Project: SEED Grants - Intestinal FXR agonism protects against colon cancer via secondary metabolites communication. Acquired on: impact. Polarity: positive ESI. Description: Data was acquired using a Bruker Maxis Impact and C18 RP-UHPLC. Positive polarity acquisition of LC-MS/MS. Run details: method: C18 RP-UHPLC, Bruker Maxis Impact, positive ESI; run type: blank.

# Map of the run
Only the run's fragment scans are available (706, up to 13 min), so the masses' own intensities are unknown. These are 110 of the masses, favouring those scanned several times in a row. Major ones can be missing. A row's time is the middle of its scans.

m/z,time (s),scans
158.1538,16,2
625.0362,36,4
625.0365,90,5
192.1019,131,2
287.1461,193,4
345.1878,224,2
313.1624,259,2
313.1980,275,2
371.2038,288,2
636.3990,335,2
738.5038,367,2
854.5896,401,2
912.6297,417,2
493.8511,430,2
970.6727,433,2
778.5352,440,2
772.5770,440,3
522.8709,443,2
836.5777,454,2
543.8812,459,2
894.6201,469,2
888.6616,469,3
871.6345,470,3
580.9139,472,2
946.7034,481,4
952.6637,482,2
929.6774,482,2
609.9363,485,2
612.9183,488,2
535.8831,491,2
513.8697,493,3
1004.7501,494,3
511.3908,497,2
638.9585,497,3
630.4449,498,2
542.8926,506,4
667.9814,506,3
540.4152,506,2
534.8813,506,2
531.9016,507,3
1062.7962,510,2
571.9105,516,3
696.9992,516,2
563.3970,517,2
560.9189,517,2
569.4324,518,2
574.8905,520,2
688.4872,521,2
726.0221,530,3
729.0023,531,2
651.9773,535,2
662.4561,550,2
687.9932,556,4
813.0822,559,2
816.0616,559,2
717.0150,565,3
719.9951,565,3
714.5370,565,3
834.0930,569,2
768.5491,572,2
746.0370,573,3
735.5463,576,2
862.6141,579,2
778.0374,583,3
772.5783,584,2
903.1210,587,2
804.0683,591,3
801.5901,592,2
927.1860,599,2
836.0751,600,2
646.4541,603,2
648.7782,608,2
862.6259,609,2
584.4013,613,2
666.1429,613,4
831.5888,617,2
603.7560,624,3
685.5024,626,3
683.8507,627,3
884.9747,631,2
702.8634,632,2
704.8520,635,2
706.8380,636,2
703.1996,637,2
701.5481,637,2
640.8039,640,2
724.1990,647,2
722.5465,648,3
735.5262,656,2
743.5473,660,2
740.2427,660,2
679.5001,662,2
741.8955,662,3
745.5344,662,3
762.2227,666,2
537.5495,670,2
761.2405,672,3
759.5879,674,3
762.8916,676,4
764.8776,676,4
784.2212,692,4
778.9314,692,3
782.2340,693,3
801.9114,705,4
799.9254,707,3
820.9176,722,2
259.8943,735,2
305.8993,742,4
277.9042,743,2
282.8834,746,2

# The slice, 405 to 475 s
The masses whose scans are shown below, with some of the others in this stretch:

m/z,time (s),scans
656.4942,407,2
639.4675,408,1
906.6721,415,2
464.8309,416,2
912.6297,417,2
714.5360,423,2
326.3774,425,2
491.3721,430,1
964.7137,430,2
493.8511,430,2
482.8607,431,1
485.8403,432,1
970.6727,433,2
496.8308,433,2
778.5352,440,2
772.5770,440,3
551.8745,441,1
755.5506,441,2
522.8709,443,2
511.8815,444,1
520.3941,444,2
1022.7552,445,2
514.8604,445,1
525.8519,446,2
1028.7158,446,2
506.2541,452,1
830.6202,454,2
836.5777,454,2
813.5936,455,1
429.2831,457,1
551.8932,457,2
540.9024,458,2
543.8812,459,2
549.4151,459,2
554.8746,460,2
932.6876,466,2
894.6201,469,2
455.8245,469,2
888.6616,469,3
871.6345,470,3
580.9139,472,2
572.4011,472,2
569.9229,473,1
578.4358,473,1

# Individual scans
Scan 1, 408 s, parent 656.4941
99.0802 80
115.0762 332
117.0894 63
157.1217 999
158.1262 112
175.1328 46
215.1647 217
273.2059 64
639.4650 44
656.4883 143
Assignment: Likely formula C33H66O11 ([M+NH4]+, ion C33H70NO11+).
Peaks: m/z 99.0802 C6H11O+; m/z 215.1647 C12H23O3+; m/z 273.2059 C15H29O4+; m/z 639.4650 C33H67O11+ (NH3 lost); m/z 656.4883 C33H70NO11+ precursor
Possible structures for C33H66O11 [M+NH4]+ (probability): C=CCOCC(C)OCC(C)OCC(C)OCC(C)OCC(C)OCC(C)OCC(C)OCC(C)OCC(C)OCC(C)O (in silico): 9%; C=CCOC(C)COC(C)COC(C)COC(C)COC(C)COC(C)COC(C)COC(C)COC(C)COC(C)CO (in silico): 6%; C=CCOCCCOCCCOCCCOCCCOCCCOCCCOCCCOCCCOCCCOCC(C)O: 5%; CCC(C)(C)C(=O)OCC(C)OCC(C)OCC(C)OCC(C)OCC(C)OCC(C)OCC(C)OCC(C)OCC(C)O: 3%; not listed: 77%

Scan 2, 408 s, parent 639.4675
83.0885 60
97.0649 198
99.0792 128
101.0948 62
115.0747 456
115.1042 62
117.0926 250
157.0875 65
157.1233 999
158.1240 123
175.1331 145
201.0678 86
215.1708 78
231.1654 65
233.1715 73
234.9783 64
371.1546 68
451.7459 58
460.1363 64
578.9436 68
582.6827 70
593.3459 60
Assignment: Elutes with scan 1, and the two masses fit one molecule, C33H66O11, as [M+NH4]+ there and [M+H]+ here. The ion is then C33H67O11+.

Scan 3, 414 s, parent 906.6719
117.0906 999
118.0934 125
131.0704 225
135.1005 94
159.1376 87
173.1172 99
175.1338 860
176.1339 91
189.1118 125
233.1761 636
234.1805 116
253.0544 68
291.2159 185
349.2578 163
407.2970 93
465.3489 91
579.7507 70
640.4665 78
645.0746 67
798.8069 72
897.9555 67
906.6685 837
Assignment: Tentative composition C45H96NO16+.
Peaks: m/z 117.0906 C6H13O2+; m/z 131.0704 C6H11O3+; m/z 135.1005 C6H15O3+; m/z 159.1376 C9H19O2+; m/z 173.1172 C9H17O3+; m/z 189.1118 C9H17O4+; m/z 253.0544 C8H13O9+; m/z 291.2159 C15H31O5+; m/z 349.2578 C18H37O6+; m/z 465.3489 C35H45+; m/z 906.6685 C45H96NO16+ precursor

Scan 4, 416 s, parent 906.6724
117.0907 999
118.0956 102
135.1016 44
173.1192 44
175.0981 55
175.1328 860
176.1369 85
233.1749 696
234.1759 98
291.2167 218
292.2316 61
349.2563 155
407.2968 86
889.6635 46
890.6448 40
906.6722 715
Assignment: Tentatively CC(O)COC(C)COC(C)COC(C)COC(C)COC(C)COC(C)COC(C)COC(C)COC(C)COC(C)COC(C)COC(C)COC(C)COC(C)CO (C45H92O16, [M+NH4]+). A better scan would help confirm this.
Peaks: m/z 117.0907 C6H13O2+; m/z 135.1016 C6H15O3+; m/z 291.2167 C15H31O5+; m/z 349.2563 C18H37O6+; m/z 906.6722 C45H96NO16+ precursor
Possible structures for C45H92O16 [M+NH4]+ (probability): CC(O)COC(C)COC(C)COC(C)COC(C)COC(C)COC(C)COC(C)COC(C)COC(C)COC(C)COC(C)COC(C)COC(C)COC(C)CO: 66%; not listed: 34%

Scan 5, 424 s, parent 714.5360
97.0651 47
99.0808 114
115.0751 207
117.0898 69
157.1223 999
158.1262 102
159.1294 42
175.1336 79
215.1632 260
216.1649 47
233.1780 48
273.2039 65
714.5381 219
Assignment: Tentative composition C36H76NO12+.
Peaks: m/z 97.0651 C6H9O+; m/z 99.0808 C6H11O+; m/z 115.0751 C6H11O2+; m/z 215.1632 C12H23O3+; m/z 714.5381 C36H76NO12+ precursor
Possible structures for C36H72O12 [M+NH4]+ (probability): C=CCOCC(C)OCC(C)OCC(C)OCC(C)OCC(C)OCC(C)OCC(C)OCC(C)OCC(C)OCC(C)OCC(C)O (in silico): 9%; C=CCOC(C)COC(C)COC(C)COC(C)COC(C)COC(C)COC(C)COC(C)COC(C)COC(C)COC(C)CO (in silico): 4%; not listed: 87%

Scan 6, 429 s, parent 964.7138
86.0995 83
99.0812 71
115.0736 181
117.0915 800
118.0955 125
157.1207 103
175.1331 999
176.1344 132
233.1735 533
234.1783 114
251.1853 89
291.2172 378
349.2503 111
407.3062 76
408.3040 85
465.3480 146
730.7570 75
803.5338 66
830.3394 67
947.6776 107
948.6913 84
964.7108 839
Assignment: Likely CC(O)COC(C)COC(C)COC(C)COC(C)COC(C)COC(C)COC(C)COC(C)COC(C)COC(C)COC(C)COC(C)COC(C)COC(C)COC(C)CO (C48H98O17, [M+NH4]+).
Peaks: m/z 99.0812 C6H11O+; m/z 117.0915 C6H13O2+; m/z 251.1853 C12H27O5+; m/z 291.2172 C15H31O5+; m/z 349.2503 C25H33O+; m/z 964.7108 C48H102NO17+ precursor
Possible structures for C48H98O17 [M+NH4]+ (probability): CC(O)COC(C)COC(C)COC(C)COC(C)COC(C)COC(C)COC(C)COC(C)COC(C)COC(C)COC(C)COC(C)COC(C)COC(C)COC(C)CO: 72%; not listed: 28%

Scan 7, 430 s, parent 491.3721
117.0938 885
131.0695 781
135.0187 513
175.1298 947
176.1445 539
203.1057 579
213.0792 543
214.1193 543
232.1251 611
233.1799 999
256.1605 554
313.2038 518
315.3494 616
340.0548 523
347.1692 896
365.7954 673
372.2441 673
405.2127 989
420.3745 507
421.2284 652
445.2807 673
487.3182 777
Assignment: Tentative composition C30H51O5+. Some main peaks are unassigned, so the spectrum may be mixed.

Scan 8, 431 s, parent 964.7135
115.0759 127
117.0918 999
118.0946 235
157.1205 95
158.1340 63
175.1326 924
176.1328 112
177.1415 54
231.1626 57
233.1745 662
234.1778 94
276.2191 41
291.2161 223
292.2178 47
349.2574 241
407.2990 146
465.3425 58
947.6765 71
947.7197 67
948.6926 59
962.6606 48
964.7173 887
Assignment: Tentatively CC(O)COC(C)COC(C)COC(C)COC(C)COC(C)COC(C)COC(C)COC(C)COC(C)COC(C)COC(C)COC(C)COC(C)COC(C)COC(C)CO (C48H98O17, [M+NH4]+). A better scan would help confirm this.
Peaks: m/z 115.0759 C6H11O2+; m/z 117.0918 C6H13O2+; m/z 291.2161 C15H31O5+; m/z 349.2574 C18H37O6+; m/z 407.2990 C21H43O7+; m/z 465.3425 C24H49O8+; m/z 964.7173 C48H102NO17+ precursor
Possible structures for C48H98O17 [M+NH4]+ (probability): CC(O)COC(C)COC(C)COC(C)COC(C)COC(C)COC(C)COC(C)COC(C)COC(C)COC(C)COC(C)COC(C)COC(C)COC(C)COC(C)CO: 66%; not listed: 34%

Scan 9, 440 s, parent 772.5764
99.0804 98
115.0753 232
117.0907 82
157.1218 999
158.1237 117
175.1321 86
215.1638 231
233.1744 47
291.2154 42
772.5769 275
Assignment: Tentative composition C39H82NO13+.
Peaks: m/z 99.0804 C6H11O+; m/z 115.0753 C6H11O2+; m/z 117.0907 C6H13O2+; m/z 215.1638 C12H23O3+; m/z 291.2154 C15H31O5+; m/z 772.5769 C39H82NO13+ precursor
Possible structures for C39H78O13 [M+NH4]+ (probability): C=CCOCC(C)OCC(C)OCC(C)OCC(C)OCC(C)OCC(C)OCC(C)OCC(C)OCC(C)OCC(C)OCC(C)OCC(C)O (in silico): 9%; C=CCOC(C)COC(C)COC(C)COC(C)COC(C)COC(C)COC(C)COC(C)COC(C)COC(C)COC(C)COC(C)CO (in silico): 4%; not listed: 87%

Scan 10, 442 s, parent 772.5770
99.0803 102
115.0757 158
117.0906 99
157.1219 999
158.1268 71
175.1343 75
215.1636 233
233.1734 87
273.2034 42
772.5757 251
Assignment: Tentative composition C39H82NO13+.
Peaks: m/z 99.0803 C6H11O+; m/z 115.0757 C6H11O2+; m/z 117.0906 C6H13O2+; m/z 215.1636 C12H23O3+; m/z 772.5757 C39H82NO13+ precursor
Possible structures for C39H78O13 [M+NH4]+ (probability): C=CCOCC(C)OCC(C)OCC(C)OCC(C)OCC(C)OCC(C)OCC(C)OCC(C)OCC(C)OCC(C)OCC(C)OCC(C)O (in silico): 9%; C=CCOC(C)COC(C)COC(C)COC(C)COC(C)COC(C)COC(C)COC(C)COC(C)COC(C)COC(C)COC(C)CO (in silico): 4%; not listed: 87%

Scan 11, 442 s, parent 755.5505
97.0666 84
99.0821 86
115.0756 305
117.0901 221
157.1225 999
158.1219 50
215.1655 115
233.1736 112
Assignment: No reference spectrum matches. Formula: undetermined. Small ions: 115.0756 C6H11O2+.

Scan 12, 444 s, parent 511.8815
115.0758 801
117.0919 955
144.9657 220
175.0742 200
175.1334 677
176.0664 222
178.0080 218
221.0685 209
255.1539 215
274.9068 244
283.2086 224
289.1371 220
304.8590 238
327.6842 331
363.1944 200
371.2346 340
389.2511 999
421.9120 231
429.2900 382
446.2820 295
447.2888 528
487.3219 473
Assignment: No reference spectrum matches. Formula: undetermined. Small ions: 115.0758 C6H11O2+.

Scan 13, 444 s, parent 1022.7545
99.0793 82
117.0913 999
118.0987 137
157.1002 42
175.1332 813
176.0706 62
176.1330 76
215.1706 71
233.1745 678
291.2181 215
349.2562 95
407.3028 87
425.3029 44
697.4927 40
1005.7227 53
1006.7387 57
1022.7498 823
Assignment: Tentative composition C51H108NO18+.
Peaks: m/z 99.0793 C6H11O+; m/z 117.0913 C6H13O2+; m/z 157.1002 C12H13+; m/z 176.0706 C10H10NO2+; m/z 291.2181 C18H29NO2+•; m/z 349.2562 C18H37O6+; m/z 425.3029 C28H41O3+; m/z 1005.7227 C51H105O18+ (NH3 lost); m/z 1022.7498 C51H108NO18+ precursor

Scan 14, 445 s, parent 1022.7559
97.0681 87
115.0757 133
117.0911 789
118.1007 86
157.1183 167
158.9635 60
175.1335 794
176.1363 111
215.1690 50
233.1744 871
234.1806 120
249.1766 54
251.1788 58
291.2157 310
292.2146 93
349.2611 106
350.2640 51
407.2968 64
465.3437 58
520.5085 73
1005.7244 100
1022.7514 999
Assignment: Tentatively CC(O)COC(C)COC(C)COC(C)COC(C)COC(C)COC(C)COC(C)COC(C)COC(C)COC(C)COC(C)COC(C)COC(C)COC(C)COC(C)COC(C)CO (C51H104O18, [M+NH4]+). A better scan would help confirm this.
Peaks: m/z 115.0757 C6H11O2+; m/z 117.0911 C6H13O2+; m/z 251.1788 C19H23+; m/z 291.2157 C15H31O5+; m/z 349.2611 C21H35NO3+•; m/z 1005.7244 C51H105O18+ (NH3 lost); m/z 1022.7514 C51H108NO18+ precursor
Possible structures for C51H104O18 [M+NH4]+ (probability): CC(O)COC(C)COC(C)COC(C)COC(C)COC(C)COC(C)COC(C)COC(C)COC(C)COC(C)COC(C)COC(C)COC(C)COC(C)COC(C)COC(C)CO: 66%; not listed: 34%

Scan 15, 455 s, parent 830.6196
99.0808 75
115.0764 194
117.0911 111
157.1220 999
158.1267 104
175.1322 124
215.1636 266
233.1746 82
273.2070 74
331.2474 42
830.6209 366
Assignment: Tentative composition C42H88NO14+.
Peaks: m/z 99.0808 C6H11O+; m/z 117.0911 C6H13O2+; m/z 215.1636 C12H23O3+; m/z 273.2070 C15H29O4+; m/z 331.2474 C18H35O5+; m/z 830.6209 C42H88NO14+ precursor
Possible structures for C42H84O14 [M+NH4]+ (probability): C=CCOCC(C)OCC(C)OCC(C)OCC(C)OCC(C)OCC(C)OCC(C)OCC(C)OCC(C)OCC(C)OCC(C)OCC(C)OCC(C)O (in silico): 15%; not listed: 85%

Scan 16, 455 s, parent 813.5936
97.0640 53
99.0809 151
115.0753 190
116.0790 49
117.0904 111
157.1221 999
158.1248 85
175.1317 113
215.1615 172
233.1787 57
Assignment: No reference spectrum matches. Formula: undetermined. Small ions: 115.0753 C6H11O2+, 99.0809 C6H11O+.

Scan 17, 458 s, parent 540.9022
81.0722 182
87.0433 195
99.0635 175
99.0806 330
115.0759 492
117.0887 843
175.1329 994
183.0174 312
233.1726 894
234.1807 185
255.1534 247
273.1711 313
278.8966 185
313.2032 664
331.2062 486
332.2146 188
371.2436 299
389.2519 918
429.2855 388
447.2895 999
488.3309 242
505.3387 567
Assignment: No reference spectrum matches. Formula: undetermined. Small ions: 115.0759 C6H11O2+, 99.0806 C6H11O+, 87.0433 C4H7O2+.

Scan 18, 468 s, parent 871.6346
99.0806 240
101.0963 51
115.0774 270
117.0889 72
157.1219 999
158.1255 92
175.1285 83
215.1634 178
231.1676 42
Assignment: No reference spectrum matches. Formula: undetermined. Small ions: 101.0963 C6H13O+, 99.0806 C6H11O+.

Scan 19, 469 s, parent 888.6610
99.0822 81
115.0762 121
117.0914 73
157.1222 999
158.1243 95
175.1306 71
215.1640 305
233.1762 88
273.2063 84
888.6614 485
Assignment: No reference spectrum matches. Formula: undetermined. Small ions: 117.0914 C6H13O2+.

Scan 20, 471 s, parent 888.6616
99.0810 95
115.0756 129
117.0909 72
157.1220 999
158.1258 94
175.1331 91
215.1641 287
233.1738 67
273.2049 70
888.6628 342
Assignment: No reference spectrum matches. Formula: undetermined. Small ions: 117.0909 C6H13O2+, 115.0756 C6H11O2+, 99.0810 C6H11O+.

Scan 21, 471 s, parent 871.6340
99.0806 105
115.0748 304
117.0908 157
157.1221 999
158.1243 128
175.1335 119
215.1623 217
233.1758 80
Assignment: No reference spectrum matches. Formula: undetermined. Small ions: 117.0908 C6H13O2+, 99.0806 C6H11O+.

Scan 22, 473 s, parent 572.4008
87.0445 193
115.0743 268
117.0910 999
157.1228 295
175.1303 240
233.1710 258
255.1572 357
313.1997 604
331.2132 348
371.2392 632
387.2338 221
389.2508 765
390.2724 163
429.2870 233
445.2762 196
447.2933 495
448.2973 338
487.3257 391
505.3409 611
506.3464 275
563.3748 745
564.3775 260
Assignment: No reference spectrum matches. Formula: undetermined. Small ions: 117.0910 C6H13O2+, 87.0445 C4H7O2+.

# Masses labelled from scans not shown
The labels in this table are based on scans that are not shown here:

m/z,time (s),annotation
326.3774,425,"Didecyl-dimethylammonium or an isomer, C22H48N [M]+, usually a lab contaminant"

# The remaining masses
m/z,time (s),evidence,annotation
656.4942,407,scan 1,probably C33H66O11 [M+NH4]+
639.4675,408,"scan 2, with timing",probably [M+H]+ of the molecule that gives 656.4942 (C33H66O11)
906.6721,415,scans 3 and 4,"tentatively CC(O)COC(C)COC(C)COC(C)COC(C)COC(C)COC(C)COC(C)COC(C)COC(C)COC(C)COC(C)COC(C)COC(C)COC(C)CO, C45H92O16 [M+NH4]+, usually a lab contaminant"
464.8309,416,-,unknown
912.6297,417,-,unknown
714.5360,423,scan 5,tentatively C36H76NO12+
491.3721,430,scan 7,tentatively C30H51O5+ (the spectrum may be mixed)
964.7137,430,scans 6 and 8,"likely CC(O)COC(C)COC(C)COC(C)COC(C)COC(C)COC(C)COC(C)COC(C)COC(C)COC(C)COC(C)COC(C)COC(C)COC(C)COC(C)CO, C48H98O17 [M+NH4]+, usually a lab contaminant"
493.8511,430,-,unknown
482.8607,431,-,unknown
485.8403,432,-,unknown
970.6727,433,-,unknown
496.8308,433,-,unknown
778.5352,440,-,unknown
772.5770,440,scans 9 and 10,tentatively C39H82NO13+
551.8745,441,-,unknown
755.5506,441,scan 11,unknown
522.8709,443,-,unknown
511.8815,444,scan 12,unknown
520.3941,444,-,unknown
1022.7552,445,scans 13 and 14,"tentatively CC(O)COC(C)COC(C)COC(C)COC(C)COC(C)COC(C)COC(C)COC(C)COC(C)COC(C)COC(C)COC(C)COC(C)COC(C)COC(C)COC(C)CO, C51H104O18 [M+NH4]+, usually a lab contaminant"
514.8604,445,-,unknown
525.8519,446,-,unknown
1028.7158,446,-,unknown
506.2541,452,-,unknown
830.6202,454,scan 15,tentatively C42H88NO14+
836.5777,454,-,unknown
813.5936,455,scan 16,unknown
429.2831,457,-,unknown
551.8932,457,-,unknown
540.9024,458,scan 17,unknown
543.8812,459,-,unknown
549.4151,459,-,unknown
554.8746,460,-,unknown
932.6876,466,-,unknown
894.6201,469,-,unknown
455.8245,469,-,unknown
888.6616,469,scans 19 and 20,unknown
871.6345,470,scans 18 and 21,unknown
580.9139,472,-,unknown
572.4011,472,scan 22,unknown
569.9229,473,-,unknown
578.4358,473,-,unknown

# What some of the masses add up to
- At 407 s, 2 masses probably come from one molecule, C33H66O11: 656.4942 [M+NH4]+ and 639.4675 [M+H]+.